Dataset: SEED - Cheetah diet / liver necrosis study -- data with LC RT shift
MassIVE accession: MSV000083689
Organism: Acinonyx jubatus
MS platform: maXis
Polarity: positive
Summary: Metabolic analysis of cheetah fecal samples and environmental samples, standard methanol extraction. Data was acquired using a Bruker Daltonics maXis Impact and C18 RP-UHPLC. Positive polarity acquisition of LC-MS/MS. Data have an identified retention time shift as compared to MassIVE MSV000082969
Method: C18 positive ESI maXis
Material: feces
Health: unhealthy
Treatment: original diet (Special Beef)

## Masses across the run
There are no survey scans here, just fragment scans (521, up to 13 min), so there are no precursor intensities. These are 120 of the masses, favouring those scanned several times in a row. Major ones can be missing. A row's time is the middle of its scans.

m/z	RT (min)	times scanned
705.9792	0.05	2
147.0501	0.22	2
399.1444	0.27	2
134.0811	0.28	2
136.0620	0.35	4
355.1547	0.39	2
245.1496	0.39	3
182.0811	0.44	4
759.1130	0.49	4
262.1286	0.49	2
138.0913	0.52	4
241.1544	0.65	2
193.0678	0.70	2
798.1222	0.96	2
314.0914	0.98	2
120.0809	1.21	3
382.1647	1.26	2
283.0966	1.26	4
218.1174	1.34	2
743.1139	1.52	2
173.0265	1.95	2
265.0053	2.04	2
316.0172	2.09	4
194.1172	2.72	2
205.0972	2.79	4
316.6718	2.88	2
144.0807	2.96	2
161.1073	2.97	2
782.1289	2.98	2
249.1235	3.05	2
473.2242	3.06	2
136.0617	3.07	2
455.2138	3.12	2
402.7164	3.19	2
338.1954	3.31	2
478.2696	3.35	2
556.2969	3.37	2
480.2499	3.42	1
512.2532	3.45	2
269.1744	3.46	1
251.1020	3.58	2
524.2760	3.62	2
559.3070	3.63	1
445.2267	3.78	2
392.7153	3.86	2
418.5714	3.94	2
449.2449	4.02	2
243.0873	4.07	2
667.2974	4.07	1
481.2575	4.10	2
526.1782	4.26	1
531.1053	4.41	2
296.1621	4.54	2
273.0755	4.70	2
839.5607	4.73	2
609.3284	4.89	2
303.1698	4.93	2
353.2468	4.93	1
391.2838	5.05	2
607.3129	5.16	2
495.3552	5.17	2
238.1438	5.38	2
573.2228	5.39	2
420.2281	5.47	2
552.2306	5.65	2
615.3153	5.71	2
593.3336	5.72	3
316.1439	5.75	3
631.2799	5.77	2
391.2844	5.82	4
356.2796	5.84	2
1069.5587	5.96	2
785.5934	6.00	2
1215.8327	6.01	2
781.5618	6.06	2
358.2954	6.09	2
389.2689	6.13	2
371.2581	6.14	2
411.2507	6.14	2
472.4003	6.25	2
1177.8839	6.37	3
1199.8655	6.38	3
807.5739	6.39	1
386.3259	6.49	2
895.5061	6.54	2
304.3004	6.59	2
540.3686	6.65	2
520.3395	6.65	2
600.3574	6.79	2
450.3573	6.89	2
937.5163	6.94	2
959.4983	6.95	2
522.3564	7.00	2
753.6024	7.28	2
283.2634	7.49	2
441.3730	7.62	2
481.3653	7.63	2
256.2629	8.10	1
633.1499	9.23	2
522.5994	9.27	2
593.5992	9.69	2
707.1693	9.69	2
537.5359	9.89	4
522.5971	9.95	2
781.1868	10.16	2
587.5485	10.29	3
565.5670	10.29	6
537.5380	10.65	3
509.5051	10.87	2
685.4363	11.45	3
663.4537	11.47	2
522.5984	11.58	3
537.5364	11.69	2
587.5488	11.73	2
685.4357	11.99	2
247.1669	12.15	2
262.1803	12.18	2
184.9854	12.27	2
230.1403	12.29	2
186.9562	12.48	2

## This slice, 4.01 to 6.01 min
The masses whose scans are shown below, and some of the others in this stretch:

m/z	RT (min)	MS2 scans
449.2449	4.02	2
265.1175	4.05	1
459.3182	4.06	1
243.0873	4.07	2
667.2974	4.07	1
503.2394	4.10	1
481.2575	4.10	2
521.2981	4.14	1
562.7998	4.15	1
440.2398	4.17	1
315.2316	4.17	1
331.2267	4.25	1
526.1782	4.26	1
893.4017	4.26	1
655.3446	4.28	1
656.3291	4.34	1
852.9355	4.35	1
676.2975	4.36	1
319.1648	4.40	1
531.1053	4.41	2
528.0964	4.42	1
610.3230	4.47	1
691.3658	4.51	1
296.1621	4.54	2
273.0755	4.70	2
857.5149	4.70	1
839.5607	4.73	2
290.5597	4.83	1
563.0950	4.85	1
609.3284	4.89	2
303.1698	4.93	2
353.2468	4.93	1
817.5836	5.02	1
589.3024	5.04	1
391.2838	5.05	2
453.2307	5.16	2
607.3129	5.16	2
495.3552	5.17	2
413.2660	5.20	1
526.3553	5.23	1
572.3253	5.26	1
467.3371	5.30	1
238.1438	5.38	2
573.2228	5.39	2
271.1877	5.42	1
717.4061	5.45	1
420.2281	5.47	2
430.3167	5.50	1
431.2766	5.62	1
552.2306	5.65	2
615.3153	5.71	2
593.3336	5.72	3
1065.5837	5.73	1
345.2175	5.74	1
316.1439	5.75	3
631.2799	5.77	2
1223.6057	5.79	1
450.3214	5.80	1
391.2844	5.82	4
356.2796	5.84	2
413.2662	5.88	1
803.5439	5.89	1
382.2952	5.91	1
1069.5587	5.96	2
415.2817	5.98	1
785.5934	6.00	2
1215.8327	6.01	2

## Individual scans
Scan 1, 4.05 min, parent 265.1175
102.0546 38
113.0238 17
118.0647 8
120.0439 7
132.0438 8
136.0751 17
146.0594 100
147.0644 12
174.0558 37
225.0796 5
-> C13H17N2O4+; most likely C13H16N2O4 as [M+H]+. No structure assigned.
Possible structures for C13H16N2O4 [M+H]+ (probability): methyl 2-acetamido-4-(2-aminophenyl)-4-oxobutanoate, COC(=O)C(CC(=O)c1ccccc1N)NC(C)=O (in silico) (0.19); other (0.81)
Peak assignments: 102.0546 C4H8NO2+; 113.0238 C5H5O3+; 118.0647 C8H8N+; 120.0439 C7H6NO+; 132.0438 C8H6NO+; 136.0751 C8H10NO+; 146.0594 C9H8NO+; 174.0558 C10H8NO2+ (loss of C3H9NO2)

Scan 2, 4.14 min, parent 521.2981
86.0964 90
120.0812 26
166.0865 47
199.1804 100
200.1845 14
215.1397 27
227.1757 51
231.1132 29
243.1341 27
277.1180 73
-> C26H41N4O7+; most likely C26H40N4O7 as [M+H]+. No structure assigned.
Possible structures for C26H40N4O7 [M+H]+ (probability): CCC(C)C(N)C(=O)NC(C(=O)NC(CCC(=O)O)C(=O)NC(Cc1ccccc1)C(=O)O)C(C)CC (in silico) (0.11); CCC(C)C(N)C(=O)NC(CC(C)C)C(=O)NC(CCC(=O)O)C(=O)NC(Cc1ccccc1)C(=O)O (in silico) (0.04); CCC(C)C(NC(=O)C(N)CC(C)C)C(=O)NC(CCC(=O)O)C(=O)NC(Cc1ccccc1)C(=O)O (in silico) (0.04); other (0.81)
Peak assignments: 86.0964 C5H12N+; 120.0812 C8H10N+; 166.0865 C9H12NO2+; 199.1804 C11H23N2O+; 215.1397 C10H19N2O3+; 227.1757 C12H23N2O2+; 231.1132 C13H15N2O2+; 243.1341 C11H19N2O4+; 277.1180 C14H17N2O4+

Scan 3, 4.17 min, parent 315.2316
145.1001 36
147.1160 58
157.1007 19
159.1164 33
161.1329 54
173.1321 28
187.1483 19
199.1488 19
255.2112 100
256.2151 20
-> Ion formula C21H31O2+; adduct and structure open. Class: Steroids and steroid derivatives.
Peak assignments: 147.1160 C11H15+; 157.1007 C12H13+; 159.1164 C12H15+; 161.1329 C12H17+; 173.1321 C13H17+; 187.1483 C14H19+; 199.1488 C15H19+; 255.2112 C19H27+ (loss of C2H4O2)

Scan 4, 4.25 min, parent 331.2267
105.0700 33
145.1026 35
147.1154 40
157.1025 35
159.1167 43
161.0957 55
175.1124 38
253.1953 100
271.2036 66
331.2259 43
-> Ion formula C21H31O3+; adduct and structure open.
Possible structures for C21H30O3 [M+H]+ (probability): CC(=O)OC1CCC2(C)C(CCC3C4=CCC(=O)C4(C)CCC32)C1 (0.11); CC(=O)OC1CCC2(C)C(CCC3C4=CC(=O)CC4(C)CCC32)C1 (0.07); CC(=O)OC1CCC2(C)C(CCC3C4CCC(=O)C(C)=C4CC32)C1 (0.05); CC(=O)OC1CCC2(C)C3=CC(=O)C4(C)CCCC4C3CCC2C1 (0.04); other (0.73)
Peak assignments: 105.0700 C8H9+; 159.1167 C12H15+; 161.0957 C11H13O+; 175.1124 C12H15O+; 253.1953 C19H25+ (loss of C2H6O3); 331.2259 C21H31O3+ (precursor)

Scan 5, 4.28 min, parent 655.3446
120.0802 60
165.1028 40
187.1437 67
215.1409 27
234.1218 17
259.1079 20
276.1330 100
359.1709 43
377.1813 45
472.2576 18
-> C33H47N6O8+; most likely C33H46N6O8 as [M+H]+. No structure assigned. Class: Carboxylic acids and derivatives.
Possible structures for C33H46N6O8 [M+H]+ (probability): CCC(C)C(NC(=O)C(NC(=O)C(CCC(N)=O)NC(=O)C(N)Cc1ccccc1)C(C)O)C(=O)NC(Cc1ccccc1)C(=O)O (in silico) (0.13); CC(C)CC(NC(=O)C(NC(=O)C(CCC(N)=O)NC(=O)C(N)Cc1ccccc1)C(C)O)C(=O)NC(Cc1ccccc1)C(=O)O (in silico) (0.08); other (0.79)
Peak assignments: 120.0802 C8H10N+; 165.1028 C9H13N2O+; 187.1437 C9H19N2O2+; 215.1409 C13H17N3+•; 259.1079 C14H15N2O3+; 276.1330 C12H16N6O2+•; 377.1813 C18H25N4O5+

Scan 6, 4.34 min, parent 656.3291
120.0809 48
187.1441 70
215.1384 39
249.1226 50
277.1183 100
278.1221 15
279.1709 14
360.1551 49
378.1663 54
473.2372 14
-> C33H46N5O9+; most likely C33H45N5O9 as [M+H]+. No structure assigned. Class: Carboxylic acids and derivatives.
Possible structures for C33H45N5O9 [M+H]+ (probability): CCC(C)C(NC(=O)C(NC(=O)C(CCC(=O)O)NC(=O)C(N)Cc1ccccc1)C(C)O)C(=O)NC(Cc1ccccc1)C(=O)O (in silico) (0.12); CC(C)CC(NC(=O)C(NC(=O)C(CCC(=O)O)NC(=O)C(N)Cc1ccccc1)C(C)O)C(=O)NC(Cc1ccccc1)C(=O)O (in silico) (0.07); other (0.81)
Peak assignments: 120.0809 C8H10N+; 187.1441 C9H19N2O2+; 215.1384 C10H19N2O3+; 249.1226 C13H17N2O3+; 277.1183 C14H17N2O4+; 279.1709 C15H23N2O3+; 360.1551 C18H22N3O5+; 378.1663 C18H24N3O6+; 473.2372 C21H35N3O9+•

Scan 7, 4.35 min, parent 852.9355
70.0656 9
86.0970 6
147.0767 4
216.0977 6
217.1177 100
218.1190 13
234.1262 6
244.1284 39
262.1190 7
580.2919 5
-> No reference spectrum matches. Formula: undetermined. Small ions: 86.0970 C5H12N+, 70.0656 C4H8N+.

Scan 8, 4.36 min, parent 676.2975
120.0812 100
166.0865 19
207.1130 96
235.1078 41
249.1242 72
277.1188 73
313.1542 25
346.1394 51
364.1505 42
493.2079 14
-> C35H42N5O9+; most likely C35H41N5O9 as [M+H]+. No structure assigned. Class: Carboxylic acids and derivatives.
Possible structures for C35H41N5O9 [M+H]+ (probability): NC(Cc1ccccc1)C(=O)NC(CCC(=O)O)C(=O)NC(CO)C(=O)NC(Cc1ccccc1)C(=O)NC(Cc1ccccc1)C(=O)O (in silico) (0.19); NC(CO)C(=O)NC(Cc1ccccc1)C(=O)NC(CCC(=O)O)C(=O)NC(Cc1ccccc1)C(=O)NC(Cc1ccccc1)C(=O)O (in silico) (0.03); other (0.78)
Peak assignments: 120.0812 C8H10N+; 166.0865 C9H12NO2+; 207.1130 C11H15N2O2+; 235.1078 C12H15N2O3+; 249.1242 C13H17N2O3+; 277.1188 C14H17N2O4+; 313.1542 C18H21N2O3+; 346.1394 C17H20N3O5+; 364.1505 C17H22N3O6+; 493.2079 C26H29N4O6+

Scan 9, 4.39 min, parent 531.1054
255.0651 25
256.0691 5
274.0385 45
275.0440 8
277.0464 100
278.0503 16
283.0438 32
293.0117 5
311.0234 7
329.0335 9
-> Ion formula C30H20NaO8+; adduct and structure open.
Peak assignments: 255.0651 C15H11O4+; 277.0464 C15H10NaO4+

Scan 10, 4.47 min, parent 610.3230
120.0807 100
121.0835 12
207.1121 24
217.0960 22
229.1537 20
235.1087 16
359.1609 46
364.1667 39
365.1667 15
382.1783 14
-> C32H44N5O7+; most likely C32H43N5O7 as [M+H]+. No structure assigned. Class: Polypeptides.
Possible structures for C32H43N5O7 [M+H]+ (probability): CC(C)CC(NC(=O)C(Cc1ccccc1)NC(=O)C(CO)NC(=O)C(N)Cc1ccccc1)C(=O)N1CCCC1C(=O)O (in silico) (0.14); CCC(C)C(NC(=O)C(Cc1ccccc1)NC(=O)C(CO)NC(=O)C(N)Cc1ccccc1)C(=O)N1CCCC1C(=O)O (in silico) (0.10); other (0.76)
Peak assignments: 120.0807 C8H10N+; 207.1121 C11H15N2O2+; 217.0960 C10H11N5O+•; 235.1087 C12H15N2O3+; 359.1609 C19H23N2O5+; 382.1783 C23H26O5+•

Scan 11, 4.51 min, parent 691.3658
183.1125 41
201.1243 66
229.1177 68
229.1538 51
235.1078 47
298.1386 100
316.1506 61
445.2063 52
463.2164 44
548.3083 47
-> C33H51N6O10+; most likely C33H50N6O10 as [M+H]+. No structure assigned. Class: Polypeptides.
Possible structures for C33H50N6O10 [M+H]+ (probability): CCC(C)C(NC(=O)C(Cc1ccccc1)NC(=O)C(CO)NC(=O)C(CC(C)C)NC(=O)C(N)CC(=O)O)C(=O)N1CCCC1C(=O)O (in silico) (0.07); CCC(C)C(NC(=O)C(N)CC(=O)O)C(=O)NC(CO)C(=O)NC(Cc1ccccc1)C(=O)NC(C(=O)N1CCCC1C(=O)O)C(C)CC (in silico) (0.04); other (0.89)
Peak assignments: 183.1125 C9H15N2O2+; 201.1243 C9H17N2O3+; 229.1177 C10H17N2O4+; 235.1078 C12H15N2O3+; 298.1386 C11H18N6O4+•; 316.1506 C13H22N3O6+; 445.2063 C21H33O10+; 548.3083 C27H42N5O7+

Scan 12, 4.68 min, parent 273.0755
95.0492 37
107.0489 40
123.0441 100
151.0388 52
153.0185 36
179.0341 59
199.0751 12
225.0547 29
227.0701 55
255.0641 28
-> Ion formula C15H13O5+; adduct and structure open.
Peak assignments: 95.0492 C6H7O+; 107.0489 C7H7O+; 123.0441 C7H7O2+; 151.0388 C8H7O3+; 153.0185 C7H5O4+; 179.0341 C9H7O4+ (loss of C6H6O); 199.0751 C13H11O2+ (loss of C2H2O3); 225.0547 C14H9O3+ (loss of CH4O2); 227.0701 C14H11O3+ (loss of CH2O2)

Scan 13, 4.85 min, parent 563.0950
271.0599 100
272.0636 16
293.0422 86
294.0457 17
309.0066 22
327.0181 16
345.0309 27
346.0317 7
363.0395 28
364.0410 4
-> Ion formula C30H20NaO10+; adduct and structure open.
Peak assignments: 271.0599 C15H11O5+; 293.0422 C15H10NaO5+

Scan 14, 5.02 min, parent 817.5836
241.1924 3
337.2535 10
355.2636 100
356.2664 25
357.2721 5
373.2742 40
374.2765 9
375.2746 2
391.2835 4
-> Ion formula C48H81O10+; adduct and structure open. Class: Steroids and steroid derivatives.
Peak assignments: 337.2535 C24H33O+; 355.2636 C24H35O2+; 373.2742 C24H37O3+

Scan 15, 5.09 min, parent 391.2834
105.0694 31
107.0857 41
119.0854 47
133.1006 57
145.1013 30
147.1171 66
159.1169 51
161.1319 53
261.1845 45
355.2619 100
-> C24H39O4+; most likely C24H38O4 as [M+H]+. No structure assigned.
Possible structures (probability): CC(CCC(=O)O)C1CCC2C3CC(=O)C4CC(O)CCC4(C)C3CCC12C as [M+H]+ (0.16); 3beta,7beta-Dihydroxychol-5-en-24-oic Acid, CC(CCC(=O)O)C1CCC2C3C(O)C=C4CC(O)CCC4(C)C3CCC12C as [M+H]+ (0.06); Muricholic acid, CC(CCC(=O)O)C1CCC2C3C(O)C(O)C4CC(O)CCC4(C)C3CCC12C as [M+H-H2O]+ (0.04); 12alpha-hydroxy-3-oxo-5beta-cholan-24-oate, CC(CCC(=O)O)C1CCC2C3CCC4CC(=O)CCC4(C)C3CC(O)C12C as [M+H]+ (0.04); other (0.70)
Peak assignments: 105.0694 C8H9+; 107.0857 C8H11+; 119.0854 C9H11+; 133.1006 C10H13+; 145.1013 C11H13+; 147.1171 C11H15+; 159.1169 C12H15+; 161.1319 C12H17+; 261.1845 C17H25O2+; 355.2619 C24H35O2+ (loss of 2 H2O)

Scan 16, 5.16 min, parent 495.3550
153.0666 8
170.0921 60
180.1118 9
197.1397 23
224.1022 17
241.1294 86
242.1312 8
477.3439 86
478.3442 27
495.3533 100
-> C26H47N4O5+; most likely C26H46N4O5 as [M+H]+. No structure assigned.
Possible structures for C26H46N4O5 [M+H]+ (probability): CCCCCCCCCCCCCC(O)CC(=O)NCCC(=O)NC(Cc1cncn1C)C(=O)O (in silico) (0.06); Cn1cncc1CC(NC(=O)CCNC(=O)CCCCCCCCCCCCCCCO)C(=O)O (in silico) (0.04); other (0.90)
Peak assignments: 153.0666 C7H9N2O2+; 170.0921 C7H12N3O2+; 197.1397 C9H17N4O+; 224.1022 C10H14N3O3+; 241.1294 C10H17N4O3+; 477.3439 C26H45N4O4+ (loss of H2O); 495.3533 C26H47N4O5+ (precursor)

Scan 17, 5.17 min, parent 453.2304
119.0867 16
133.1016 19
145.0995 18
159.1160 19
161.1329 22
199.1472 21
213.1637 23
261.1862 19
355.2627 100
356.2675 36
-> Ion formula C24H37O6S+; adduct and structure open. Class: Steroids and steroid derivatives.
Peak assignments: 133.1016 C10H13+; 159.1160 C12H15+; 161.1329 C12H17+; 199.1472 C15H19+; 213.1637 C16H21+; 355.2627 C24H35O2+ (loss of H2O4S)

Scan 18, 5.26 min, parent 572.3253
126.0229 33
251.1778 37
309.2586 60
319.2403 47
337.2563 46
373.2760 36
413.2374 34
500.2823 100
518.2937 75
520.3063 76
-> C29H50NO8S+; most likely C29H49NO8S as [M+H]+. No structure assigned. Class: Steroids and steroid derivatives.
Peak assignments: 126.0229 C2H8NO3S+; 309.2586 C23H33+; 337.2563 C21H37OS+; 373.2760 C21H41O3S+; 500.2823 C29H42NO4S+; 518.2937 C29H44NO5S+ (loss of 3 H2O)

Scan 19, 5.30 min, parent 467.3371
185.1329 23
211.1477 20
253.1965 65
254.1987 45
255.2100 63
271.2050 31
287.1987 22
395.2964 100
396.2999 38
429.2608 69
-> Ion formula C27H47O6+; adduct and structure open. A better scan would help confirm this.

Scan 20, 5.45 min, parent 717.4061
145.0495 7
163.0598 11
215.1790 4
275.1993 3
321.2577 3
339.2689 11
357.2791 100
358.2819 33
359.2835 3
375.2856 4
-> Ion formula C36H61O14+; adduct and structure open. Class: Steroids and steroid derivatives.
Peak assignments: 145.0495 C6H9O4+; 163.0598 C6H11O5+; 339.2689 C24H35O+; 357.2791 C24H37O2+

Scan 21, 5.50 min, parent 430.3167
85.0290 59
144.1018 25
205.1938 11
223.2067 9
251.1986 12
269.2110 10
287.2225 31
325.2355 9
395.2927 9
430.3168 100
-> CAR 16:1;O2, C23H43NO6, [M+H]+; acylcarnitine by its class-specific fragments.
Peak assignments: 85.0290 C4H5O2+; 144.1018 C7H14NO2+; 269.2110 C16H29O3+; 287.2225 C16H31O4+; 430.3168 C23H44NO6+ (precursor)

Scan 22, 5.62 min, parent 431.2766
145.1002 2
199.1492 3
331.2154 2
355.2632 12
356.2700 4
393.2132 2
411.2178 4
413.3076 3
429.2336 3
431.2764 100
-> [M+Na]+ of C24H40O5: cholic acid, CC(CCC(=O)O)C1CCC2C3C(O)CC4CC(O)CCC4(C)C3CC(O)C12C, or an isomer much like it. Class: Steroids and steroid derivatives.
Possible structures for C24H40O5 [M+Na]+ (probability): cholic acid, CC(CCC(=O)O)C1CCC2C3C(O)CC4CC(O)CCC4(C)C3CC(O)C12C (0.35); 1,3,12-Trihydroxycholan-24-oic acid, CC(CCC(=O)O)C1CCC2C3CCC4CC(O)CC(O)C4(C)C3CC(O)C12C (0.09); 3alpha,11beta,12beta-Trihydroxy-5beta-cholan-24-oic Acid, CC(CCC(=O)O)C1CCC2C3CCC4CC(O)CCC4(C)C3C(O)C(O)C12C (0.07); 3alpha,12alpha,15alpha-Trihydroxy-5beta-cholan-24-oic Acid, CC(CCC(=O)O)C1CC(O)C2C3CCC4CC(O)CCC4(C)C3CC(O)C12C (0.05); 3alpha,12alpha,16alpha-Trihydroxy-5beta-cholan-24-oic Acid, CC(CCC(=O)O)C1C(O)CC2C3CCC4CC(O)CCC4(C)C3CC(O)C21C (0.04); other (0.40)
Peak assignments: 145.1002 C11H13+; 355.2632 C24H35O2+; 356.2700 C24H36O2+•; 431.2764 C24H40NaO5+ (precursor)

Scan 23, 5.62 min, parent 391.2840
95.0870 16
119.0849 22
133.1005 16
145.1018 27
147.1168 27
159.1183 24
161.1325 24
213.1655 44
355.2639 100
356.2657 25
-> cholic acid, C24H40O5, [M+H-H2O]+, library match (level 2). SMILES CC(CCC(=O)O)C1CCC2C3C(O)CC4CC(O)CCC4(C)C3CC(O)C12C.
Peak assignments: 119.0849 C9H11+; 133.1005 C10H13+; 145.1018 C11H13+; 147.1168 C11H15+; 161.1325 C12H17+; 355.2639 C24H35O2+ (loss of 2 H2O)

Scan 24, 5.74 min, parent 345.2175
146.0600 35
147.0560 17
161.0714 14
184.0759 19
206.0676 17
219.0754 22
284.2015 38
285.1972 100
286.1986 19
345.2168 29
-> C20H29N2O3+; most likely C20H28N2O3 as [M+H]+. No structure assigned.
Peak assignments: 146.0600 C9H8NO+; 147.0560 C8H7N2O+; 161.0714 C9H9N2O+; 184.0759 C12H10NO+; 206.0676 C10H10N2O3+•; 284.2015 C19H26NO+ (loss of CH3NO2); 285.1972 C18H25N2O+ (loss of C2H4O2); 345.2168 C20H29N2O3+ (precursor)

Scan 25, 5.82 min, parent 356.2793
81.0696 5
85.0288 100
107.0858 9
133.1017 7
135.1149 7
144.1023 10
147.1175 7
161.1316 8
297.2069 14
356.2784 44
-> Fragments are those of a acylcarnitine. Mass fits CAR 13:1, C20H37NO4, as [M+H]+.
Peak assignments: 81.0696 C6H9+; 85.0288 C4H5O2+; 107.0858 C8H11+; 133.1017 C10H13+; 144.1023 C7H14NO2+; 147.1175 C11H15+; 161.1316 C12H17+; 297.2069 C17H29O4+ (loss of C3H9N); 356.2784 C20H38NO4+ (precursor)

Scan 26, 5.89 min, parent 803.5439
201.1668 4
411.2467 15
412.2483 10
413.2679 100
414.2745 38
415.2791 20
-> Ion formula C48H76NaO8+; adduct and structure open. Class: Steroids and steroid derivatives.
Peak assignments: 413.2679 C26H37O4+; 414.2745 C24H39NaO4+•

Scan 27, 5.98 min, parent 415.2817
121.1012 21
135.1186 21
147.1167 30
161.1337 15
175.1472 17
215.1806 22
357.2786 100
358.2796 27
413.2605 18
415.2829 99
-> Ion formula C24H40NaO4+; adduct and structure open. Class: Steroids and steroid derivatives. Possibly formed in the source.
Peak assignments: 121.1012 C9H13+; 147.1167 C11H15+; 175.1472 C13H19+; 357.2786 C24H37O2+; 415.2829 C24H40NaO4+ (precursor)

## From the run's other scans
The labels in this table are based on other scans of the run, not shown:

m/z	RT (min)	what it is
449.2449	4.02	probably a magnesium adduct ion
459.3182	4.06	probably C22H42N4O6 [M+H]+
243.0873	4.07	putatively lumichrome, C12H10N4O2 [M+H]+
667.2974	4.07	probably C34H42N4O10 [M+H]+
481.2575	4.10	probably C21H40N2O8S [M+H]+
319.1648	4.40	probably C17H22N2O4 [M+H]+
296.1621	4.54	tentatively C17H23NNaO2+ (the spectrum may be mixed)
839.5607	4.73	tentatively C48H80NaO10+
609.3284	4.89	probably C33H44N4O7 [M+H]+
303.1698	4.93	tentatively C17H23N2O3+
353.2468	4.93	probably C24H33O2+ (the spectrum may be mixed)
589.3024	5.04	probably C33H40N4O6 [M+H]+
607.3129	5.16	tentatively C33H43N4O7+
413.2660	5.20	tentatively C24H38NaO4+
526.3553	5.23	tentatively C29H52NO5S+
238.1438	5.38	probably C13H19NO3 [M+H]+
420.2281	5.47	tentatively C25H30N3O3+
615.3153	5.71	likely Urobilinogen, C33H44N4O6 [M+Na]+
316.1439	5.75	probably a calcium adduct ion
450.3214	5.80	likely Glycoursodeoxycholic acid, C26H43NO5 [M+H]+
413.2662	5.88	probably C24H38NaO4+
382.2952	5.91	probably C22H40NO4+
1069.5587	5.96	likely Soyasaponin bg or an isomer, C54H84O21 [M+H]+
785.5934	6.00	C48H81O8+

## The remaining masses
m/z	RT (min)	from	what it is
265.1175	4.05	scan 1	probably C13H16N2O4 [M+H]+
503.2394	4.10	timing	probably [M+Na]+ of the molecule that gives 481.2575 (C21H40N2O8S)
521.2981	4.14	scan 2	probably C26H40N4O7 [M+H]+
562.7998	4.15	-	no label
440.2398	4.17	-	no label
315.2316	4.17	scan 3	C21H31O2+
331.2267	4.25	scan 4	C21H31O3+
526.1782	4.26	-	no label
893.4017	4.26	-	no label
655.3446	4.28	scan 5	probably C33H46N6O8 [M+H]+
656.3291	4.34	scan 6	probably C33H45N5O9 [M+H]+
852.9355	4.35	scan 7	no label
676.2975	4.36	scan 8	probably C35H41N5O9 [M+H]+
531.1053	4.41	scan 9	C30H20NaO8+
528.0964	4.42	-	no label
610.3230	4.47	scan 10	probably C32H43N5O7 [M+H]+
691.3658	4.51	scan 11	probably C33H50N6O10 [M+H]+
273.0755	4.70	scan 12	C15H13O5+
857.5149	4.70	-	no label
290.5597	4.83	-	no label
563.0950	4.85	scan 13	C30H20NaO10+
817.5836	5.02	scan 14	C48H81O10+
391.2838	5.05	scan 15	probably C24H38O4 [M+H]+
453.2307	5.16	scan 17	C24H37O6S+
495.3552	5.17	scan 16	probably C26H46N4O5 [M+H]+
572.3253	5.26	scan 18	probably C29H49NO8S [M+H]+
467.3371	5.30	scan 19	probably C27H47O6+
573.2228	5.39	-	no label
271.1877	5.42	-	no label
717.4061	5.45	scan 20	C36H61O14+
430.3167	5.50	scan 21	CAR 16:1;O2, C23H43NO6 [M+H]+
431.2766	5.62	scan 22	cholic acid or an isomer, C24H40O5 [M+Na]+
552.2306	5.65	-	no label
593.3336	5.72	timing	probably [M+H]+ of the molecule that gives 615.3153 (likely Urobilinogen)
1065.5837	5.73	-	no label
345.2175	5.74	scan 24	probably C20H28N2O3 [M+H]+
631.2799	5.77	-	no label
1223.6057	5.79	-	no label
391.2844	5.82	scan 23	putatively cholic acid, C24H40O5 [M+H-H2O]+
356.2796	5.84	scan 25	CAR 13:1, C20H37NO4 [M+H]+
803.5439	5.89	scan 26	C48H76NaO8+
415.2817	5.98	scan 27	C24H40NaO4+
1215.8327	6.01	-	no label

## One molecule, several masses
- At 4.10 min, 2 masses probably come from one molecule, C21H40N2O8S: 481.2575 [M+H]+ and 503.2394 [M+Na]+.
- At 5.71 min, 2 masses probably come from one molecule, likely Urobilinogen (C33H44N4O6): 615.3153 [M+Na]+ and 593.3336 [M+H]+.